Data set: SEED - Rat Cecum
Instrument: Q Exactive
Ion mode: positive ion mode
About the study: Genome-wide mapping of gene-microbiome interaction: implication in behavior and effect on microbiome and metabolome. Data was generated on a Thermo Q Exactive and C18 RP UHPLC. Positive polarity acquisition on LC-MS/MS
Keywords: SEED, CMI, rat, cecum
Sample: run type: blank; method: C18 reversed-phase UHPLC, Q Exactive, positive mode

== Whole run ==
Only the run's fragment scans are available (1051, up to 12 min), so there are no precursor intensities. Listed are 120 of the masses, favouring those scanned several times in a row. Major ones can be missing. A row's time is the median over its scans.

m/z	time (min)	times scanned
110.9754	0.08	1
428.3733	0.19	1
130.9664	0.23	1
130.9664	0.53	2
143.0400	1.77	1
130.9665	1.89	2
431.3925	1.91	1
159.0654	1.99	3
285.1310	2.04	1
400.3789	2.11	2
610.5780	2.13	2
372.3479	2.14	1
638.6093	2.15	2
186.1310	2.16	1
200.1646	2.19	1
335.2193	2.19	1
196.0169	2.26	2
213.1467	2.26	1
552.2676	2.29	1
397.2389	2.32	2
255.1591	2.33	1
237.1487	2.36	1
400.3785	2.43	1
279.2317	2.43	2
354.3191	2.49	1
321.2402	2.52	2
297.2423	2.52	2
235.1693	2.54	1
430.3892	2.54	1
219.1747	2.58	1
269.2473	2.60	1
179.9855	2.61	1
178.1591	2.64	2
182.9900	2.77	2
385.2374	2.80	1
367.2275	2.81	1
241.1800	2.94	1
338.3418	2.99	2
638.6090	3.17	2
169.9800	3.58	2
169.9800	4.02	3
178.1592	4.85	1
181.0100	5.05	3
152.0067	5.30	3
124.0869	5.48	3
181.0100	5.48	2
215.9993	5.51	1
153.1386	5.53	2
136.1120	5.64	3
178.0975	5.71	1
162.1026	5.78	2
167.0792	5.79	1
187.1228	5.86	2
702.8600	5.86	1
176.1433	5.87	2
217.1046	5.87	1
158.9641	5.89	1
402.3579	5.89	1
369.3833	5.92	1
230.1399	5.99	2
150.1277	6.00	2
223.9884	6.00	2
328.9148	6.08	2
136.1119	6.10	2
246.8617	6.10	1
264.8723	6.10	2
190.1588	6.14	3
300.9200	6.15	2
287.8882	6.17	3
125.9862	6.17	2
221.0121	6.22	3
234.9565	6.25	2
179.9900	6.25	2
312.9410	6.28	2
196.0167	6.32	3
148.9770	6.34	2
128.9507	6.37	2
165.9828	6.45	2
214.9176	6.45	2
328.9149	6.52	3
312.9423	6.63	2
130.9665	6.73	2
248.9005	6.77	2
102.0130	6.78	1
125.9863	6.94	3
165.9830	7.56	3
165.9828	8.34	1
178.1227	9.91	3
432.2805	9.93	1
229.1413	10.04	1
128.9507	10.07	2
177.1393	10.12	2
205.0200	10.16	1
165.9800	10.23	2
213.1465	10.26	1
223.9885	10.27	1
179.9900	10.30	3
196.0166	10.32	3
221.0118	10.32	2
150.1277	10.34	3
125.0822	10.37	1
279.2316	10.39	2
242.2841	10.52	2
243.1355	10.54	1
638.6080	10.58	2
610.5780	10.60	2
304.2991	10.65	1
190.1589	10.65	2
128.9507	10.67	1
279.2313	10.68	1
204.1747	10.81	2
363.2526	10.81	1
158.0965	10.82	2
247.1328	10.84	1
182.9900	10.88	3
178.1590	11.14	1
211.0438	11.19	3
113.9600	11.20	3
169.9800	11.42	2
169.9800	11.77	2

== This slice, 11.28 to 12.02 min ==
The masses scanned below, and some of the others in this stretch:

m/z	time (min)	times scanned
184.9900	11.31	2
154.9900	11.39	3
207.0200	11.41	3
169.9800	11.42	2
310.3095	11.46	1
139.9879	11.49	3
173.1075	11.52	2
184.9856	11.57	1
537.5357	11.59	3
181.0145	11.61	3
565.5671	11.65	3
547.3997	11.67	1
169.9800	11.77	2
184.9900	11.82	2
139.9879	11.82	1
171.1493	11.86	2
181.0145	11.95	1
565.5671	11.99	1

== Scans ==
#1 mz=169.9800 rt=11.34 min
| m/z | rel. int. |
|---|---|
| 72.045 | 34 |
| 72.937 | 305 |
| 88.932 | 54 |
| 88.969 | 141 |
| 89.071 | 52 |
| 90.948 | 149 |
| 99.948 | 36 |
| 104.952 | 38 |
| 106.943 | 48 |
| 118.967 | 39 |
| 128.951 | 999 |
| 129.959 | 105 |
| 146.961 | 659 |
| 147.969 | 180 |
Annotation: Reads as inorganic or metal-containing ion. Confidence 0.80.

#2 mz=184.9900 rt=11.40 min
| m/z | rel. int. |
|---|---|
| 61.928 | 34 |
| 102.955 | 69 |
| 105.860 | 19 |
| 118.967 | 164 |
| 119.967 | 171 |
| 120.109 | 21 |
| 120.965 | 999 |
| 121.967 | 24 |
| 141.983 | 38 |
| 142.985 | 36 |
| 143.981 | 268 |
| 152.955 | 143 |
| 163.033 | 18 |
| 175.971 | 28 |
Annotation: Reads as inorganic or metal-containing ion. Confidence 0.80.

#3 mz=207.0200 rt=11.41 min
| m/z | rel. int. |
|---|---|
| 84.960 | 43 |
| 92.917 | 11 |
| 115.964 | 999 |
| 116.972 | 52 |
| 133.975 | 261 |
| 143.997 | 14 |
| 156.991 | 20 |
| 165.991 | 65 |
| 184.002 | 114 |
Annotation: Reads as inorganic or metal-containing ion. This scan alone may not settle the call. Confidence 0.78.

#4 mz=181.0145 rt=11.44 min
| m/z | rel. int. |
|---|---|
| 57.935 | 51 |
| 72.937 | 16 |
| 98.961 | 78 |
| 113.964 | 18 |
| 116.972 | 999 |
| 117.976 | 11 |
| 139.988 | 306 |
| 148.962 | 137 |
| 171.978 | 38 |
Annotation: Reads as inorganic or metal-containing ion. Confidence 0.80.

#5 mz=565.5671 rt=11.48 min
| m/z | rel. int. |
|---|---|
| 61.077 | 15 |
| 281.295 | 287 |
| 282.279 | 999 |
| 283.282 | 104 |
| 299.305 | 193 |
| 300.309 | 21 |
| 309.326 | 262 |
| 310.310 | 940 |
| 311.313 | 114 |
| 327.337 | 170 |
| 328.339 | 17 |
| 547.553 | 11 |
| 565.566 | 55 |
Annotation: [M+H]+ of C36H72N2O2; a weak lead is N-[2-(hexadecanoylamino)ethyl]octadecanamide, CCCCCCCCCCCCCCCCCC(=O)NCCNC(=O)CCCCCCCCCCCCCCC or something close to it. Confidence 0.52.
Fragment ions: 281.295 C18H37N2+; 282.279 C18H36NO+; 299.305 C18H39N2O+; 309.326 C20H41N2+; 310.310 C20H40NO+; 327.337 C20H43N2O+; 565.566 C36H73N2O2+ precursor
Ranked candidates for C36H72N2O2 [M+H]+: N-[2-(hexadecanoylamino)ethyl]octadecanamide, CCCCCCCCCCCCCCCCCC(=O)NCCNC(=O)CCCCCCCCCCCCCCC 0.43; other 0.57

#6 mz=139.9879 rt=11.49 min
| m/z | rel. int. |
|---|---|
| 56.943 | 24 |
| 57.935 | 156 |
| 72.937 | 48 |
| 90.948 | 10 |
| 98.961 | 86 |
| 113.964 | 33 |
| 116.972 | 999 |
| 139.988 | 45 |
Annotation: Reads as inorganic or metal-containing ion. Confidence 0.80.

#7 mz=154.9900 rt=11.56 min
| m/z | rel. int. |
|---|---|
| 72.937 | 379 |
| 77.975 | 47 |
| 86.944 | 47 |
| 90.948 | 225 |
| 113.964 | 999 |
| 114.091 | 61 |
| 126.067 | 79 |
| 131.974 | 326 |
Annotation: Reads as inorganic or metal-containing ion. Confidence 0.80.

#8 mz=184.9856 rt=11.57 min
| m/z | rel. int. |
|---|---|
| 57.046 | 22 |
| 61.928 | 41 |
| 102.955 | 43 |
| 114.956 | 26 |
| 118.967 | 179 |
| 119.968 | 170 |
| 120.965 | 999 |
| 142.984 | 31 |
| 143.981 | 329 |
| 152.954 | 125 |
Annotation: Reads as inorganic or metal-containing ion. Confidence 0.80.

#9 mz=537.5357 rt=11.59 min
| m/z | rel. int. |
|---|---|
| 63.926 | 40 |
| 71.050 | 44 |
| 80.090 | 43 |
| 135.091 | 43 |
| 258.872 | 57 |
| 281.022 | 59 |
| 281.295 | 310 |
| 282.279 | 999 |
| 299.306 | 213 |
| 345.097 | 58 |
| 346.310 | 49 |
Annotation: [M+H]+ of C34H68N2O2; a weak lead is N-[2-(hexadecanoylamino)ethyl]hexadecanamide, CCCCCCCCCCCCCCCC(=O)NCCNC(=O)CCCCCCCCCCCCCCC or something close to it. Confidence 0.50.
Fragment ions: 135.091 C8H11N2+; 281.295 C18H37N2+; 282.279 C18H36NO+; 299.306 C18H39N2O+
Ranked candidates for C34H68N2O2 [M+H]+: N-[2-(hexadecanoylamino)ethyl]hexadecanamide, CCCCCCCCCCCCCCCC(=O)NCCNC(=O)CCCCCCCCCCCCCCC 0.41; 2-hexyl-N-[2-(2-hexyldecanoylamino)ethyl]decanamide, CCCCCCCCC(CCCCCC)C(=O)NCCNC(=O)C(CCCCCC)CCCCCCCC 0.04; other 0.55

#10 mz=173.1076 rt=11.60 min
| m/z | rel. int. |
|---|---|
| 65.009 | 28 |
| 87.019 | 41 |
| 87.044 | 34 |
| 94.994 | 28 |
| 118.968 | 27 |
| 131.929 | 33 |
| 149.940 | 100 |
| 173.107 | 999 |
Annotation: Reads as inorganic or metal-containing ion. This scan alone may not settle the call. Confidence 0.78.

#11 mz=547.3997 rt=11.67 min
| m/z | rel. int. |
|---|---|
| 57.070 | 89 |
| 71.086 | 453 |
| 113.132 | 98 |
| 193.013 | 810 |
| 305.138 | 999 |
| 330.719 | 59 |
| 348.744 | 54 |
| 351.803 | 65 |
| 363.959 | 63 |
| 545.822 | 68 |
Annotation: C33H55O6+; most likely C33H54O6 as [M+H]+. No structure assigned. Confidence 0.99.
Fragment ions: 57.070 C4H9+; 71.086 C5H11+; 113.132 C8H17+; 193.013 C9H5O5+; 305.138 C17H21O5+

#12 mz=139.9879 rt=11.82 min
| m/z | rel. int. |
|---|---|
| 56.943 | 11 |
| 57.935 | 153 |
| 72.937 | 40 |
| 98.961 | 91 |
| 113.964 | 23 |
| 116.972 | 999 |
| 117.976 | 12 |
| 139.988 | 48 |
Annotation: Reads as inorganic or metal-containing ion. Confidence 0.80.

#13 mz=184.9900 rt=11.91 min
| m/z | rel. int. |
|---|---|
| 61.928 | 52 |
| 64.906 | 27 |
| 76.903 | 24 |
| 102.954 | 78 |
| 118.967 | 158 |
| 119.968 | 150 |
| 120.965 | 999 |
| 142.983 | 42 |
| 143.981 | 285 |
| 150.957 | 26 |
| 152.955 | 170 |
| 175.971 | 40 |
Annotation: Reads as inorganic or metal-containing ion. Confidence 0.80.

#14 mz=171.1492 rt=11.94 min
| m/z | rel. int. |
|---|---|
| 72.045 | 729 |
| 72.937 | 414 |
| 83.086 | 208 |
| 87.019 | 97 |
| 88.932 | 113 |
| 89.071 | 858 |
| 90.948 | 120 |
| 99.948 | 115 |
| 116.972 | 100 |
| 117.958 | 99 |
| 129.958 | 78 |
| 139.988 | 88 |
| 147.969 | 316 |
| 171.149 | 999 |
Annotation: Best ion formula, uncertain: C9H19N2O+. This spectrum alone may not be enough to confirm it. Confidence 0.76.
Fragment ions: 72.045 C3H6NO+ loss of C6H13N; 83.086 C6H11+ loss of C3H8N2O; 89.071 C3H9N2O+ loss of C6H10; 171.149 C9H19N2O+ precursor
Ranked candidates for C9H18N2O [M+H]+: 3-Cyclohexyl-1,1-dimethylurea, CN(C)C(=O)NC1CCCCC1 0.42; other 0.58

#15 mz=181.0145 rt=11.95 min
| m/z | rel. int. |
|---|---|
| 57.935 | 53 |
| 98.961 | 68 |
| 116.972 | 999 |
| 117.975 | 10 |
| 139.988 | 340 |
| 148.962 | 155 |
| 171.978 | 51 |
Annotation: Reads as inorganic or metal-containing ion. Confidence 0.80.

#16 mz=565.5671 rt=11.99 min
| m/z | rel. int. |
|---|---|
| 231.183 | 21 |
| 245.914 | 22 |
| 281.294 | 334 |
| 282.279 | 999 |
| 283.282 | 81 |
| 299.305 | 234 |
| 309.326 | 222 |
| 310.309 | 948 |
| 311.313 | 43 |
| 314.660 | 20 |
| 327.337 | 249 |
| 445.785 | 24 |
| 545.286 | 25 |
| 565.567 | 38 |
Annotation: [M+H]+ of C36H72N2O2; a weak lead is N-[2-(hexadecanoylamino)ethyl]octadecanamide, CCCCCCCCCCCCCCCCCC(=O)NCCNC(=O)CCCCCCCCCCCCCCC or something close to it. Confidence 0.52. Likely class: Fatty Acyls.
Fragment ions: 281.294 C18H37N2+; 282.279 C18H36NO+; 299.305 C18H39N2O+; 309.326 C20H41N2+; 310.309 C20H40NO+; 327.337 C20H43N2O+; 565.567 C36H73N2O2+ precursor
Ranked candidates for C36H72N2O2 [M+H]+: N-[2-(hexadecanoylamino)ethyl]octadecanamide, CCCCCCCCCCCCCCCCCC(=O)NCCNC(=O)CCCCCCCCCCCCCCC 0.43; other 0.57

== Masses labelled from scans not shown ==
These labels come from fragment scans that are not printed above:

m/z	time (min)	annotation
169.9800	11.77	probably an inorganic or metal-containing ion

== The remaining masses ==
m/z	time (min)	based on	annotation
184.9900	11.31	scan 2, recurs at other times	probably an inorganic or metal-containing ion (perhaps background, or a peak's tail)
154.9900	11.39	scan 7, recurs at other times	probably an inorganic or metal-containing ion (perhaps background, or a peak's tail)
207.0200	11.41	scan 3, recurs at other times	probably an inorganic or metal-containing ion (perhaps background, or a peak's tail)
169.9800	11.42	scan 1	probably an inorganic or metal-containing ion
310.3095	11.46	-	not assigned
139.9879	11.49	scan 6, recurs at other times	probably an inorganic or metal-containing ion (perhaps background, or a peak's tail)
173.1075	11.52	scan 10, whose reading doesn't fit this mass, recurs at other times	not assigned (perhaps background, or a peak's tail)
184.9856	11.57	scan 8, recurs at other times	probably an inorganic or metal-containing ion (perhaps background, or a peak's tail)
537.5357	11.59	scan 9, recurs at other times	tentatively N-[2-(hexadecanoylamino)ethyl]hexadecanamide or an isomer, C34H68N2O2 [M+H]+, usually a lab contaminant (perhaps background, or a peak's tail)
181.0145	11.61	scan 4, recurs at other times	probably an inorganic or metal-containing ion (perhaps background, or a peak's tail)
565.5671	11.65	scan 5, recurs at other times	tentatively N-[2-(hexadecanoylamino)ethyl]octadecanamide or an isomer, C36H72N2O2 [M+H]+, usually a lab contaminant (perhaps background, or a peak's tail)
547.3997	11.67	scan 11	probably C33H54O6 [M+H]+
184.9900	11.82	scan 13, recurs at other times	probably an inorganic or metal-containing ion (perhaps background, or a peak's tail)
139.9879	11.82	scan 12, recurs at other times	probably an inorganic or metal-containing ion (perhaps background, or a peak's tail)
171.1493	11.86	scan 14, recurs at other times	tentatively C9H19N2O+ (perhaps background, or a peak's tail)
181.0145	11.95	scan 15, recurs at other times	probably an inorganic or metal-containing ion (perhaps background, or a peak's tail)
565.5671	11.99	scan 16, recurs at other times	tentatively N-[2-(hexadecanoylamino)ethyl]octadecanamide or an isomer, C36H72N2O2 [M+H]+, usually a lab contaminant (perhaps background, or a peak's tail)